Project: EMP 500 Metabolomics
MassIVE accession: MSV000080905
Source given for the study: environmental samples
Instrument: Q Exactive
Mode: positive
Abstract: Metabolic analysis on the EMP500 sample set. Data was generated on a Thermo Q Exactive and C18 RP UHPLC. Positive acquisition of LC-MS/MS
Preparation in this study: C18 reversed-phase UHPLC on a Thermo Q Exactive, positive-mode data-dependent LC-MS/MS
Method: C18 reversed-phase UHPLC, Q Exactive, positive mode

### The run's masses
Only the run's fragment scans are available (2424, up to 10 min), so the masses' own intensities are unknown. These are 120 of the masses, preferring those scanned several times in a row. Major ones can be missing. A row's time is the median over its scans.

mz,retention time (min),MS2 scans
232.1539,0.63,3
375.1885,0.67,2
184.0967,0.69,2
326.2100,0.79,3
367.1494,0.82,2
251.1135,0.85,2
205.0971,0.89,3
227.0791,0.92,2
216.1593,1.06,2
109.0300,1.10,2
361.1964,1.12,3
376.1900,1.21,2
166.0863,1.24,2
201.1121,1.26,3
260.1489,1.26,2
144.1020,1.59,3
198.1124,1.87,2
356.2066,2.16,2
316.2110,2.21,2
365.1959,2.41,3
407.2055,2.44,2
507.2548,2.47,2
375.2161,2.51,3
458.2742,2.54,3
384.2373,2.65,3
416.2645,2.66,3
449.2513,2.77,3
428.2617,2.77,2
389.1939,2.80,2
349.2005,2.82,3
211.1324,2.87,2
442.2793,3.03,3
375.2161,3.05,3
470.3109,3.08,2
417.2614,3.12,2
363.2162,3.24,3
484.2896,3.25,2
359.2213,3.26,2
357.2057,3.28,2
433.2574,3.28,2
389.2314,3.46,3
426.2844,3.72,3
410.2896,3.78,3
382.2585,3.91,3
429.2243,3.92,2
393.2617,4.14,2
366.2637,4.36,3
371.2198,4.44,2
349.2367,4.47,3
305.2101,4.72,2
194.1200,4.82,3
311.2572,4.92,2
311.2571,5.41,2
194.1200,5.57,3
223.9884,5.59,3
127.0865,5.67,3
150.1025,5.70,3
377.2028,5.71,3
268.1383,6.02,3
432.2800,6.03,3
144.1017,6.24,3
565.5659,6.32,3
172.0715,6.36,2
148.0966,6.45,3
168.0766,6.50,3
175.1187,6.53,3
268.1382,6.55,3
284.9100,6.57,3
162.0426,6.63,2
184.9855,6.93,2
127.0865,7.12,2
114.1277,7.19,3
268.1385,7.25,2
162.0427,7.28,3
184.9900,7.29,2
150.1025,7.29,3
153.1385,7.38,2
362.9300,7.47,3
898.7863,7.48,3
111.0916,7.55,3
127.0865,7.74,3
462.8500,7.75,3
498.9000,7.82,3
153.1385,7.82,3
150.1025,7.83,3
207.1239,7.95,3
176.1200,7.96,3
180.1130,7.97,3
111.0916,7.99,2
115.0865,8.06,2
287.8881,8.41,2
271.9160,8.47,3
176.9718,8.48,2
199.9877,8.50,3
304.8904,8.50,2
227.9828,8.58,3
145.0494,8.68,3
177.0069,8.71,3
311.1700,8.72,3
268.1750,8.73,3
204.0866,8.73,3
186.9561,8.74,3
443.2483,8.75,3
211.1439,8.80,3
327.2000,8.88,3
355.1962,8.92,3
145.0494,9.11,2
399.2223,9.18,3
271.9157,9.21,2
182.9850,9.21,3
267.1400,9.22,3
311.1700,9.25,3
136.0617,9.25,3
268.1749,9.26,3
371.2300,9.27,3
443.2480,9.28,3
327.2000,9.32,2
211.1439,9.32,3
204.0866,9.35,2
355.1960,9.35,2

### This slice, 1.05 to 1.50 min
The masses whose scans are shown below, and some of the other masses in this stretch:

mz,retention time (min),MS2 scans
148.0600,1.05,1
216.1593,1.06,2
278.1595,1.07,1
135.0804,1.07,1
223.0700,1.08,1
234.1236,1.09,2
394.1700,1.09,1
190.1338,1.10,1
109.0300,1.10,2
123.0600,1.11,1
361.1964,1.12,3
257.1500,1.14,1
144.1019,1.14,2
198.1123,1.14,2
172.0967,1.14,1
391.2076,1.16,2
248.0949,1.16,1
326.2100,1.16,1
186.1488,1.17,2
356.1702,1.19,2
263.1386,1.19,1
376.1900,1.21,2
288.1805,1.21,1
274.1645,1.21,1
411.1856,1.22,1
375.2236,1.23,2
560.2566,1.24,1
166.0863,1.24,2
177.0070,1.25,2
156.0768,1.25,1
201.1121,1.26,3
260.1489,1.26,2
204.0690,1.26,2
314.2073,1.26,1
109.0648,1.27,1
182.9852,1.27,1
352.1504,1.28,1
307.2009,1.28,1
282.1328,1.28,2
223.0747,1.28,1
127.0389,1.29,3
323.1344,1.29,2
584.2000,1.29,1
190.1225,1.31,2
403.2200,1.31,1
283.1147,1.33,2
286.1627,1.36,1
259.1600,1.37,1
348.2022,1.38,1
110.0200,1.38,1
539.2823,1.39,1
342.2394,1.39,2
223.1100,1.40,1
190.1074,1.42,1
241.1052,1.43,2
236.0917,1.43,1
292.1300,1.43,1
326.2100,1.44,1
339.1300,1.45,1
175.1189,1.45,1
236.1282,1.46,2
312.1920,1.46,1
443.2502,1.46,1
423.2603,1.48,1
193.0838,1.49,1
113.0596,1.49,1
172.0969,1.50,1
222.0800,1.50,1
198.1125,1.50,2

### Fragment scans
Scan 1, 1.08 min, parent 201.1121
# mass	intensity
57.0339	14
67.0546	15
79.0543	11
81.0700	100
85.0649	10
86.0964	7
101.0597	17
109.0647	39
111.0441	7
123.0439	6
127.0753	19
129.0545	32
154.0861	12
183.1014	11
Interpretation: Ion formula C10H17O4+; adduct and structure open. (p = 1.00).
Peak assignments: 183.1014: C10H15O3+ | 129.0545: C6H9O3+ | 127.0753: C7H11O2+ | 123.0439: C7H7O2+ | 111.0441: C6H7O2+ | 109.0647: C7H9O+ | 101.0597: C5H9O2+ | 85.0649: C5H9O+ | 81.0700: C6H9+ | 79.0543: C6H7+ | 67.0546: C5H7+ | 57.0339: C3H5O+

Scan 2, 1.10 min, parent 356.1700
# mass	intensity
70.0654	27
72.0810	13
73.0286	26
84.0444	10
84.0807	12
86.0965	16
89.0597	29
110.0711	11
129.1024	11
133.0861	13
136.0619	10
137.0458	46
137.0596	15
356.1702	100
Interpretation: Small ions: 137.0458 C5H5N4O+, 133.0861 C6H13O3+, 129.1024 C6H13N2O+, 110.0711 C5H8N3+, 89.0597 C4H9O2+, 86.0965 C5H12N+, 84.0807 C5H10N+, 84.0444 C4H6NO+, 73.0286 C3H5O2+, 72.0810 C4H10N+, 70.0654 C4H8N+.

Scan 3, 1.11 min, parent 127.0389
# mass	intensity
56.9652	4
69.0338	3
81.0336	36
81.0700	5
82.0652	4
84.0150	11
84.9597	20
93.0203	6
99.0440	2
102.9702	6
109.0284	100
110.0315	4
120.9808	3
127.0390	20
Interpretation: Ion formula C6H7O3+; adduct and structure open. (p = 1.00).
Peak assignments: 127.0390: C6H7O3+ precursor | 109.0284: C6H5O2+ | 81.0336: C5H5O+

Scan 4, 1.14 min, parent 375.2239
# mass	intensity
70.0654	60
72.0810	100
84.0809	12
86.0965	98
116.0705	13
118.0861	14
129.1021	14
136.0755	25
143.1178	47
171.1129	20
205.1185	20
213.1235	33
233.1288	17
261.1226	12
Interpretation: Ion formula C16H31N4O6+; adduct and structure open. (p = 0.90).
Peak assignments: 261.1226: C14H17N2O3+ | 233.1288: C13H17N2O2+ | 213.1235: C10H17N2O3+ | 205.1185: C8H17N2O4+ | 171.1129: C8H15N2O2+ | 143.1178: C7H15N2O+ | 136.0755: C8H10NO+ | 129.1021: C6H13N2O+ | 118.0861: C5H12NO2+ | 116.0705: C5H10NO2+ | 86.0965: C5H12N+ | 84.0809: C5H10N+ | 72.0810: C4H10N+ | 70.0654: C4H8N+

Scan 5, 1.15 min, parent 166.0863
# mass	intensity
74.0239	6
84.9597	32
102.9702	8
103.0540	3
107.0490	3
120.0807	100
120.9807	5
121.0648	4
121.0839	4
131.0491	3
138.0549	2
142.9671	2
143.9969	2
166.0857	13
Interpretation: Best structure, with high confidence: Phenylalanine, NC(Cc1ccccc1)C(=O)O (C9H11NO2, [M+H]+). (p = 0.91).
Peak assignments: 166.0857: C9H12NO2+ precursor | 120.0807: C8H10N+ phenylalanine immonium | 74.0239: C2H4NO2+
Ranked candidates for C9H11NO2 [M+H]+: Phenylalanine, NC(Cc1ccccc1)C(=O)O, p=91% | something else, p=9%

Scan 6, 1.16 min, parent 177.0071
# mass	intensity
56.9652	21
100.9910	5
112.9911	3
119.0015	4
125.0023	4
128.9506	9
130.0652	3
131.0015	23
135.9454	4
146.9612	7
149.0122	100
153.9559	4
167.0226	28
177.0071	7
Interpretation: Reads as metal adduct ion. (p = 0.64)

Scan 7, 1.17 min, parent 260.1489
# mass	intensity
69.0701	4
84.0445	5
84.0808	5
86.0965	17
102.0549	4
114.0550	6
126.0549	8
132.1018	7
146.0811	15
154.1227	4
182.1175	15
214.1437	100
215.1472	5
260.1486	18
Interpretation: Likely formula C12H21NO5 ([M+H]+, ion C12H22NO5+). (p = 0.97).
Peak assignments: 260.1486: C12H22NO5+ precursor | 214.1437: C11H20NO3+ | 182.1175: C10H16NO2+ | 146.0811: C6H12NO3+ | 132.1018: C6H14NO2+ | 126.0549: C6H8NO2+ | 114.0550: C5H8NO2+ | 102.0549: C4H8NO2+ | 86.0965: C5H12N+ | 84.0808: C5H10N+ | 84.0445: C4H6NO+ | 69.0701: C5H9+

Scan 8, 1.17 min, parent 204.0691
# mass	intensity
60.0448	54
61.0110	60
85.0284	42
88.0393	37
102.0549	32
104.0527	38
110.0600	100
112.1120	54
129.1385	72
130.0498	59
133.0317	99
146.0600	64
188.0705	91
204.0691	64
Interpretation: Tentative composition C8H14NO3S+. (p = 0.70). Likely class: Carboxylic acids and derivatives.
Peak assignments: 204.0691: C8H14NO3S+ precursor | 133.0317: C5H9O2S+ | 130.0498: C5H8NO3+ | 112.1120: C7H14N+ | 110.0600: C6H8NO+ | 104.0527: C4H10NS+ | 102.0549: C4H8NO2+ | 88.0393: C3H6NO2+ | 85.0284: C4H5O2+ | 61.0110: C2H5S+ | 60.0448: C2H6NO+

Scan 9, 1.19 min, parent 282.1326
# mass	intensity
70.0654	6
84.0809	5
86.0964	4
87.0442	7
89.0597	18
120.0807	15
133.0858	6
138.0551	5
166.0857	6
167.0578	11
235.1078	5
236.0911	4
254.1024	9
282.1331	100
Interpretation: Tentative composition C14H20NO5+. (p = 0.53).
Peak assignments: 282.1331: C14H20NO5+ precursor | 254.1024: C12H16NO5+ | 236.0911: C12H14NO4+ | 167.0578: C8H9NO3+• | 166.0857: C9H12NO2+ | 138.0551: C7H8NO2+ | 133.0858: C6H13O3+ | 120.0807: C8H10N+ | 89.0597: C4H9O2+ | 87.0442: C4H7O2+ | 86.0964: C5H12N+ | 84.0809: C5H10N+ | 70.0654: C4H8N+

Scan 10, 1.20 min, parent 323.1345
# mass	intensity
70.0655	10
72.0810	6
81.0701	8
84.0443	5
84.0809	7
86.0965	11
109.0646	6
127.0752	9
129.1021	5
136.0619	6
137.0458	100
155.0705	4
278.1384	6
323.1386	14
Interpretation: Formula candidates: C14H19N4O5+ 0.66. If right, neutral C14H18N4O5, [M+H]+. Under C14H19N4O5+: peaks explained: 155.0705 C8H11O3+, 137.0458 C5H5N4O+, 129.1021 C6H13N2O+, 127.0752 C7H11O2+, 109.0646 C7H9O+, 86.0965 C5H12N+, 84.0809 C5H10N+, 84.0443 C4H6NO+, 81.0701 C6H9+, 72.0810 C4H10N+, 70.0655 C4H8N+.

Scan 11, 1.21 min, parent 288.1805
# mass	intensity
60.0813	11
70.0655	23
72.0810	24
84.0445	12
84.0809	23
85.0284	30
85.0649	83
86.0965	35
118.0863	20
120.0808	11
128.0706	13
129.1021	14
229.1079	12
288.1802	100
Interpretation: Tentatively the lipid CAR 7:1;O (C14H25NO5, [M+H]+). (p = 0.62).
Peak assignments: 288.1802: C14H26NO5+ precursor | 229.1079: C11H17O5+ | 128.0706: C6H10NO2+ | 120.0808: C8H10N+ | 118.0863: C5H12NO2+ | 86.0965: C5H12N+ | 85.0649: C5H9O+ | 85.0284: C4H5O2+ | 84.0809: C5H10N+ | 84.0445: C4H6NO+ | 72.0810: C4H10N+ | 70.0655: C4H8N+ | 60.0813: C3H10N+

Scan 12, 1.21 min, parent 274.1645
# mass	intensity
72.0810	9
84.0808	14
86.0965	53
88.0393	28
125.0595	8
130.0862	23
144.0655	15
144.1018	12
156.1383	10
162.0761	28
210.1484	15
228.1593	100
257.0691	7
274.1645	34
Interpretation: Likely formula C13H23NO5 ([M+H]+, ion C13H24NO5+). (p = 0.97).
Peak assignments: 274.1645: C13H24NO5+ precursor | 228.1593: C12H22NO3+ | 210.1484: C12H20NO2+ | 162.0761: C6H12NO4+ | 156.1383: C9H18NO+ | 144.1018: C7H14NO2+ | 144.0655: C6H10NO3+ | 130.0862: C6H12NO2+ | 125.0595: C7H9O2+ | 88.0393: C3H6NO2+ | 86.0965: C5H12N+ | 84.0808: C5H10N+ | 72.0810: C4H10N+
Ranked candidates for C13H23NO5 [M+H]+: aminoadipic-acid-C7:0, CCCCCCC(=O)NC(CCCC(=O)O)C(=O)O (in silico), p=10% | CC(C)CC(NC(=O)CCCCCC(=O)O)C(=O)O (in silico), p=7% | Glu-C8:0, CCCCCCCC(=O)NC(CCC(=O)O)C(=O)O, p=5% | something else, p=78%

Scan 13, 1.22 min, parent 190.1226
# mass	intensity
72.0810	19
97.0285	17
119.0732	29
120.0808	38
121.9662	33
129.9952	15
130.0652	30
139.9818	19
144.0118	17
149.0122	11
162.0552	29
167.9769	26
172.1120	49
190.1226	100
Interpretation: Likely formula C12H15NO ([M+H]+, ion C12H16NO+). (p = 0.76).
Peak assignments: 190.1226: C12H16NO+ precursor | 172.1120: C12H14N+ | 130.0652: C9H8N+ | 120.0808: C8H10N+ | 119.0732: C8H9N+• | 72.0810: C4H10N+

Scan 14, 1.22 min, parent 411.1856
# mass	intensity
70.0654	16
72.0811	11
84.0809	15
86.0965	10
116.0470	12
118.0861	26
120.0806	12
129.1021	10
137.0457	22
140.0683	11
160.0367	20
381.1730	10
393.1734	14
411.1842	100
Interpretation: Small ions: 120.0806 C8H10N+, 118.0861 C5H12NO2+, 86.0965 C5H12N+, 84.0809 C5H10N+, 72.0811 C4H10N+, 70.0654 C4H8N+.

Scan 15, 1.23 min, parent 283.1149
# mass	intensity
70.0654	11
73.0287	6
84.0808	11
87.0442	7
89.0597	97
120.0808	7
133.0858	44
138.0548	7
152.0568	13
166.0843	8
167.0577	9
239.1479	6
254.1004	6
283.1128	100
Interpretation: Small ions: 133.0858 C6H13O3+, 120.0808 C8H10N+, 89.0597 C4H9O2+, 87.0442 C4H7O2+, 84.0808 C5H10N+, 73.0287 C3H5O2+, 70.0654 C4H8N+.

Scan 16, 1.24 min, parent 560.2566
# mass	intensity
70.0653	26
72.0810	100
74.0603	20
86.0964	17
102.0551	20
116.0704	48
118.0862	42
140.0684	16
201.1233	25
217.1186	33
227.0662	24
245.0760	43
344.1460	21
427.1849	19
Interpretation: Small ions: 118.0862 C5H12NO2+, 116.0704 C5H10NO2+, 102.0551 C4H8NO2+, 86.0964 C5H12N+, 74.0603 C3H8NO+, 72.0810 C4H10N+, 70.0653 C4H8N+.

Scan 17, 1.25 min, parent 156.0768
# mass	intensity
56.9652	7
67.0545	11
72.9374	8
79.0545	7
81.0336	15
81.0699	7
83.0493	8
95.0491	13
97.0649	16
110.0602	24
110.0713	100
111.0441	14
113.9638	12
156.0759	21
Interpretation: Mass differences fit CH2O2 to 110.0713. Formula candidates: C6H10N3O2+ 0.77. If right, neutral C6H9N3O2, [M+H]+. Under C6H10N3O2+: assigned ions: 110.0713 C5H8N3+, 83.0493 C5H7O+, 81.0336 C5H5O+, 67.0545 C5H7+.

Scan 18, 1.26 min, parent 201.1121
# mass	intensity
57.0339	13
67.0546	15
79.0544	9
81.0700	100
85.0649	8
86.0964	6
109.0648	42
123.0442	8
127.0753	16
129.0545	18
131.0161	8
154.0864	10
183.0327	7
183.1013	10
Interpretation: Ion formula C10H17O4+; adduct and structure open. (p = 1.00).
Peak assignments: 183.1013: C10H15O3+ | 129.0545: C6H9O3+ | 127.0753: C7H11O2+ | 123.0442: C7H7O2+ | 109.0648: C7H9O+ | 85.0649: C5H9O+ | 81.0700: C6H9+ | 79.0544: C6H7+ | 67.0546: C5H7+ | 57.0339: C3H5O+

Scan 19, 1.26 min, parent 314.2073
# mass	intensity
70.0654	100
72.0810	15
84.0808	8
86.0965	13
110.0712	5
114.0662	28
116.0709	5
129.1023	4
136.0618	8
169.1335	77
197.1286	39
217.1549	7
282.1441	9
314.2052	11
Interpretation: Likely formula C15H27N3O4 ([M+H]+, ion C15H28N3O4+). (p = 0.90).
Peak assignments: 314.2052: C15H28N3O4+ precursor | 217.1549: C10H21N2O3+ | 197.1286: C10H17N2O2+ | 169.1335: C9H17N2O+ | 129.1023: C6H13N2O+ | 114.0662: C4H8N3O+ | 110.0712: C5H8N3+ | 86.0965: C5H12N+ | 84.0808: C5H10N+ | 72.0810: C4H10N+ | 70.0654: C4H8N+
Ranked candidates for C15H27N3O4 [M+H]+: Val-Pro-Val, CC(C)C(N)C(=O)N1CCCC1C(=O)NC(C(=O)O)C(C)C, p=22% | Pro-Val-Val, CC(C)C(NC(=O)C(NC(=O)C1CCCN1)C(C)C)C(=O)O, p=8% | Val-Val-Pro, CC(C)C(N)C(=O)NC(C(=O)N1CCCC1C(=O)O)C(C)C, p=6% | something else, p=64%

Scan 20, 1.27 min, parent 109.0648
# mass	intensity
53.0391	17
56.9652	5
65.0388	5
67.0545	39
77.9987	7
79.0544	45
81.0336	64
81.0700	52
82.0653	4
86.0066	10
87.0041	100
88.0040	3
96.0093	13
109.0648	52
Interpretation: Likely formula C7H8O ([M+H]+, ion C7H9O+). (p = 0.95).
Peak assignments: 109.0648: C7H9O+ precursor | 81.0700: C6H9+ | 81.0336: C5H5O+ | 79.0544: C6H7+ | 67.0545: C5H7+ | 65.0388: C5H5+ | 53.0391: C4H5+
Ranked candidates for C7H8O [M+H]+: 2-Allylfuran, C=CCc1ccco1, p=6% | 3-prop-2-enylfuran, C=CCc1ccoc1, p=4% | something else, p=90%

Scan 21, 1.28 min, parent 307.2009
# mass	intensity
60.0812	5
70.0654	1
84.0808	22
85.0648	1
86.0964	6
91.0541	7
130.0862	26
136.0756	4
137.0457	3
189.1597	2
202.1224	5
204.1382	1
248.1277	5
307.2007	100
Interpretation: Likely formula C17H27N2O3 ([M]+, ion C17H27N2O3+). (p = 0.80).
Peak assignments: 307.2007: C17H27N2O3+ precursor | 248.1277: C14H18NO3+ | 204.1382: C13H18NO+ | 202.1224: C13H16NO+ | 189.1597: C9H21N2O2+ | 136.0756: C8H10NO+ | 130.0862: C6H12NO2+ | 91.0541: C7H7+ | 86.0964: C5H12N+ | 85.0648: C5H9O+ | 84.0808: C5H10N+ | 70.0654: C4H8N+ | 60.0812: C3H10N+
Ranked candidates for C17H27N2O3 [M]+: C[N+](C)(C)CCCCC(NC(=O)Cc1ccccc1)C(=O)O (in silico), p=19% | something else, p=81%

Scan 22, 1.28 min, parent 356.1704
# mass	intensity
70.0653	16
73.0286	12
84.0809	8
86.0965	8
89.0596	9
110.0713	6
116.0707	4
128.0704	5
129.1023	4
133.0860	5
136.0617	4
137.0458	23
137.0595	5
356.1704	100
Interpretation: Small ions: 137.0458 C5H5N4O+, 136.0617 C5H6N5+, 133.0860 C6H13O3+, 129.1023 C6H13N2O+, 116.0707 C5H10NO2+, 110.0713 C5H8N3+, 89.0596 C4H9O2+, 86.0965 C5H12N+, 84.0809 C5H10N+, 73.0286 C3H5O2+, 70.0653 C4H8N+.

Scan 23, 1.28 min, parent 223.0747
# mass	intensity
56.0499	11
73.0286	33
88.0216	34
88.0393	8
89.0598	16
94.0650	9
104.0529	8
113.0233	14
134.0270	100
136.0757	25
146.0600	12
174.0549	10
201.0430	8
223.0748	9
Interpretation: [M+H]+ of C7H14N2O4S; best candidate, uncertain: Cystathionine, NC(CCSCC(N)C(=O)O)C(=O)O. (p = 0.56).
Peak assignments: 223.0748: C7H15N2O4S+ precursor | 134.0270: C4H8NO2S+ | 113.0233: C5H5O3+ | 104.0529: C4H10NS+ | 94.0650: C6H8N+ | 89.0598: C4H9O2+ | 88.0393: C3H6NO2+ | 88.0216: C3H6NS+ | 73.0286: C3H5O2+ | 56.0499: C3H6N+
Ranked candidates for C7H14N2O4S [M+H]+: Cystathionine, NC(CCSCC(N)C(=O)O)C(=O)O, p=56% | something else, p=44%

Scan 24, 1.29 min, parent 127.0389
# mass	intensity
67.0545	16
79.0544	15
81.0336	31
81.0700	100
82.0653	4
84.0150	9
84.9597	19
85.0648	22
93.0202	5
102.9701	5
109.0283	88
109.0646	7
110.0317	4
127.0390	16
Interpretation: Ion formula C6H7O3+; adduct and structure open.

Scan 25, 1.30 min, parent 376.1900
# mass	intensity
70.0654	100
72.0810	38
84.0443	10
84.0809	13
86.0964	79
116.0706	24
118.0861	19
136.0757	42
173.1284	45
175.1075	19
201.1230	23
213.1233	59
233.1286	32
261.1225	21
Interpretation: Tentative composition C16H30N3O5S+. This scan alone may not settle the call. (p = 0.70).
Peak assignments: 261.1225: C14H17N2O3+ | 233.1286: C13H17N2O2+ | 213.1233: C10H17N2O3+ | 201.1230: C9H17N2O3+ | 175.1075: C7H15N2O3+ | 173.1284: C8H17N2O2+ | 136.0757: C8H10NO+ | 118.0861: C5H12NO2+ | 116.0706: C5H10NO2+ | 86.0964: C5H12N+ | 84.0809: C5H10N+ | 84.0443: C4H6NO+ | 72.0810: C4H10N+ | 70.0654: C4H8N+

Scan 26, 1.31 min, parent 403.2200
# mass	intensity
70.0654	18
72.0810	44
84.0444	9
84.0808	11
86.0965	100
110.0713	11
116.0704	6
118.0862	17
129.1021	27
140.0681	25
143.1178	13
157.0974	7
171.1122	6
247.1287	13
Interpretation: Likely formula C17H30N4O7 ([M+H]+, ion C17H31N4O7+). (p = 0.91).
Peak assignments: 247.1287: C10H19N2O5+ | 171.1122: C8H15N2O2+ | 157.0974: C7H13N2O2+ | 143.1178: C7H15N2O+ | 129.1021: C6H13N2O+ | 118.0862: C5H12NO2+ | 116.0704: C5H10NO2+ | 110.0713: C5H8N3+ | 86.0965: C5H12N+ | 84.0808: C5H10N+ | 84.0444: C4H6NO+ | 72.0810: C4H10N+ | 70.0654: C4H8N+

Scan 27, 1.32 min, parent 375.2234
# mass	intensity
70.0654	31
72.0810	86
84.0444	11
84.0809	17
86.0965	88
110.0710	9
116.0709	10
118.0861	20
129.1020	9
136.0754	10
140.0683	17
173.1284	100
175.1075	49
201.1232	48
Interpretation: Likely formula C16H30N4O6 ([M+H]+, ion C16H31N4O6+). (p = 0.96).
Peak assignments: 201.1232: C9H17N2O3+ | 175.1075: C7H15N2O3+ | 173.1284: C8H17N2O2+ | 140.0683: C5H8N4O+• | 136.0754: C8H10NO+ | 129.1020: C6H13N2O+ | 118.0861: C5H12NO2+ | 116.0709: C5H10NO2+ | 110.0710: C5H8N3+ | 86.0965: C5H12N+ | 84.0809: C5H10N+ | 84.0444: C4H6NO+ | 72.0810: C4H10N+ | 70.0654: C4H8N+

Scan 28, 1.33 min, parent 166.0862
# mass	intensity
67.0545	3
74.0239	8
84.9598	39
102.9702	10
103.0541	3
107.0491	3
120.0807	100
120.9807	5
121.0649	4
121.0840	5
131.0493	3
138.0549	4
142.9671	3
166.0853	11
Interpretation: Best structure, with high confidence: Phenylalanine, NC(Cc1ccccc1)C(=O)O (C9H11NO2, [M+H]+). (p = 0.90).
Peak assignments: 166.0853: C9H12NO2+ precursor | 138.0549: C7H8NO2+ | 121.0649: C8H9O+ | 120.0807: C8H10N+ phenylalanine immonium | 74.0239: C2H4NO2+
Ranked candidates for C9H11NO2 [M+H]+: Phenylalanine, NC(Cc1ccccc1)C(=O)O, p=90% | something else, p=10%

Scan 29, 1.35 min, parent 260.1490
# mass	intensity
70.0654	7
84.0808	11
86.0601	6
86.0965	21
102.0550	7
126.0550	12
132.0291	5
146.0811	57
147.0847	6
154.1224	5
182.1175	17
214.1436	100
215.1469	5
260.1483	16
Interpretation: Likely formula C12H21NO5 ([M+H]+, ion C12H22NO5+). (p = 0.97). Likely class: Carboxylic acids and derivatives.
Peak assignments: 260.1483: C12H22NO5+ precursor | 214.1436: C11H20NO3+ | 182.1175: C10H16NO2+ | 154.1224: C9H16NO+ | 146.0811: C6H12NO3+ | 132.0291: C4H6NO4+ | 126.0550: C6H8NO2+ | 102.0550: C4H8NO2+ | 86.0965: C5H12N+ | 86.0601: C4H8NO+ | 84.0808: C5H10N+ | 70.0654: C4H8N+

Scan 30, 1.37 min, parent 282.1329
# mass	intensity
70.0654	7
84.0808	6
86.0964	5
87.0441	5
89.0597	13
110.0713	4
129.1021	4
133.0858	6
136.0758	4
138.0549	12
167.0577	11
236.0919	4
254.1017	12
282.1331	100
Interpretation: Tentative composition C14H20NO5+. (p = 0.53).
Peak assignments: 282.1331: C14H20NO5+ precursor | 254.1017: C12H16NO5+ | 236.0919: C12H14NO4+ | 167.0577: C8H9NO3+• | 138.0549: C7H8NO2+ | 136.0758: C8H10NO+ | 133.0858: C6H13O3+ | 89.0597: C4H9O2+ | 87.0441: C4H7O2+ | 86.0964: C5H12N+ | 84.0808: C5H10N+ | 70.0654: C4H8N+

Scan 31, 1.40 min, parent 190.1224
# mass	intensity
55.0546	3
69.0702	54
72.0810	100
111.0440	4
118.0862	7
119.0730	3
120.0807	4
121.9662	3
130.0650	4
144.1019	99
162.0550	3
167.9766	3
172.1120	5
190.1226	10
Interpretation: Ion formula C12H16NO+; adduct and structure open. May be an in-source fragment. (p = 0.92).
Peak assignments: 190.1226: C12H16NO+ precursor | 172.1120: C12H14N+ | 120.0807: C8H10N+ | 72.0810: C4H10N+ | 69.0702: C5H9+

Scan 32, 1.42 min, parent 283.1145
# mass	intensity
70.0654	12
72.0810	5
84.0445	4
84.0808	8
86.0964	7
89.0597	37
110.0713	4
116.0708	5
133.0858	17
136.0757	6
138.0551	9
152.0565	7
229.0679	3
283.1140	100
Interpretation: Small ions: 133.0858 C6H13O3+, 116.0708 C5H10NO2+, 89.0597 C4H9O2+, 84.0445 C4H6NO+, 72.0810 C4H10N+, 70.0654 C4H8N+.

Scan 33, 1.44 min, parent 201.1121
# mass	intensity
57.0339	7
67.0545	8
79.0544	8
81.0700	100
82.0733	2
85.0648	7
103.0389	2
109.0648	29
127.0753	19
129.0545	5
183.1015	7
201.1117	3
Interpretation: Ion formula C10H17O4+; adduct and structure open. (p = 1.00).
Peak assignments: 201.1117: C10H17O4+ precursor | 183.1015: C10H15O3+ | 129.0545: C6H9O3+ | 127.0753: C7H11O2+ | 109.0648: C7H9O+ | 85.0648: C5H9O+ | 81.0700: C6H9+ | 79.0544: C6H7+ | 67.0545: C5H7+ | 57.0339: C3H5O+

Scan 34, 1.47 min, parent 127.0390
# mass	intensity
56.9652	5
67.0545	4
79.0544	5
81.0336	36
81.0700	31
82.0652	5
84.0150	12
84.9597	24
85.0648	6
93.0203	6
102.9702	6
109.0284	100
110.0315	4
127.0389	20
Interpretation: Ion formula C6H7O3+; adduct and structure open. (p = 1.00).
Peak assignments: 127.0389: C6H7O3+ precursor | 109.0284: C6H5O2+ | 81.0336: C5H5O+

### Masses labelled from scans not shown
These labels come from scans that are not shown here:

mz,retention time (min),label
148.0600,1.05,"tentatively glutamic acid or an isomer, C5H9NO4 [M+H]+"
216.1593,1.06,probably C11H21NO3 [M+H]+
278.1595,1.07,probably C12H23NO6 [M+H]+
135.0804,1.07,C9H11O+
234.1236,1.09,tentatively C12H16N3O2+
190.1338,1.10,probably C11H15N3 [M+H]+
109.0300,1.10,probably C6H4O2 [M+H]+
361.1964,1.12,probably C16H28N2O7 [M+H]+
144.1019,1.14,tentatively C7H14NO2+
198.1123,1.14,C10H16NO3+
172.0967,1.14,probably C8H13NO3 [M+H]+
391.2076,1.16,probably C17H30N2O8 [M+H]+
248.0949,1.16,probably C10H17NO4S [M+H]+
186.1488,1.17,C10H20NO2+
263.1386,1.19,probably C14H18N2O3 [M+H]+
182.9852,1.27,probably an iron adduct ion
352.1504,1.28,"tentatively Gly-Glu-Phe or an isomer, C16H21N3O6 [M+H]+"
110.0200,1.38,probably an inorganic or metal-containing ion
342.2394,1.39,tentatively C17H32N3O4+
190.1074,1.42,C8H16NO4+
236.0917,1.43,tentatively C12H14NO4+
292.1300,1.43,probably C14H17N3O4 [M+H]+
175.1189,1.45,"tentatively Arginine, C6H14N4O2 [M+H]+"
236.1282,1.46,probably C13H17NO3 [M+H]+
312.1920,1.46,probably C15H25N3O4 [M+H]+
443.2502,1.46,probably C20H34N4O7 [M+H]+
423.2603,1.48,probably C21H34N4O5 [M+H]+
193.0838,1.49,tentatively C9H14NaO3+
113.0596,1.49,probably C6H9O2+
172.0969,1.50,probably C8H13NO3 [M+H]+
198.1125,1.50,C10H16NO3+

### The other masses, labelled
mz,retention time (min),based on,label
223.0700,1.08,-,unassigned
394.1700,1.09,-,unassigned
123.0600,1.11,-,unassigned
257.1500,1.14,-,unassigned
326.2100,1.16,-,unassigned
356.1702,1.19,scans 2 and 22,unassigned
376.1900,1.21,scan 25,tentatively C16H30N3O5S+
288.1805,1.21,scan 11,"tentatively CAR 7:1;O, C14H25NO5 [M+H]+"
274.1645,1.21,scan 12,probably C13H23NO5 [M+H]+
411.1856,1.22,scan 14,unassigned
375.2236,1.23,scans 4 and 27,probably C16H30N4O6 [M+H]+
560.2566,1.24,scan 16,unassigned
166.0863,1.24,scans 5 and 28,"Phenylalanine, C9H11NO2 [M+H]+"
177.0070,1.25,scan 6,probably a metal adduct ion
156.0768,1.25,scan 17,unassigned
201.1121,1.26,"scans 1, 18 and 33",C10H17O4+
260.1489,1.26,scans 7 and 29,probably C12H21NO5 [M+H]+
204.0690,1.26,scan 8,tentatively C8H14NO3S+
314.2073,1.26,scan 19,probably C15H27N3O4 [M+H]+
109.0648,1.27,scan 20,probably C7H8O [M+H]+
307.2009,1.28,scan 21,probably C17H27N2O3 [M]+
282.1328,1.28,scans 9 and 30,tentatively C14H20NO5+
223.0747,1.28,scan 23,"tentatively Cystathionine, C7H14N2O4S [M+H]+"
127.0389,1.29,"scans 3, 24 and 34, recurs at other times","C6H7O3+ (perhaps background, or a peak's tail)"
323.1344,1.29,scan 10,unassigned
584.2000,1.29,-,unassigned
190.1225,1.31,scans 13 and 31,probably C12H15NO [M+H]+
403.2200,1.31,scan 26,probably C17H30N4O7 [M+H]+
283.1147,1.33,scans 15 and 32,unassigned
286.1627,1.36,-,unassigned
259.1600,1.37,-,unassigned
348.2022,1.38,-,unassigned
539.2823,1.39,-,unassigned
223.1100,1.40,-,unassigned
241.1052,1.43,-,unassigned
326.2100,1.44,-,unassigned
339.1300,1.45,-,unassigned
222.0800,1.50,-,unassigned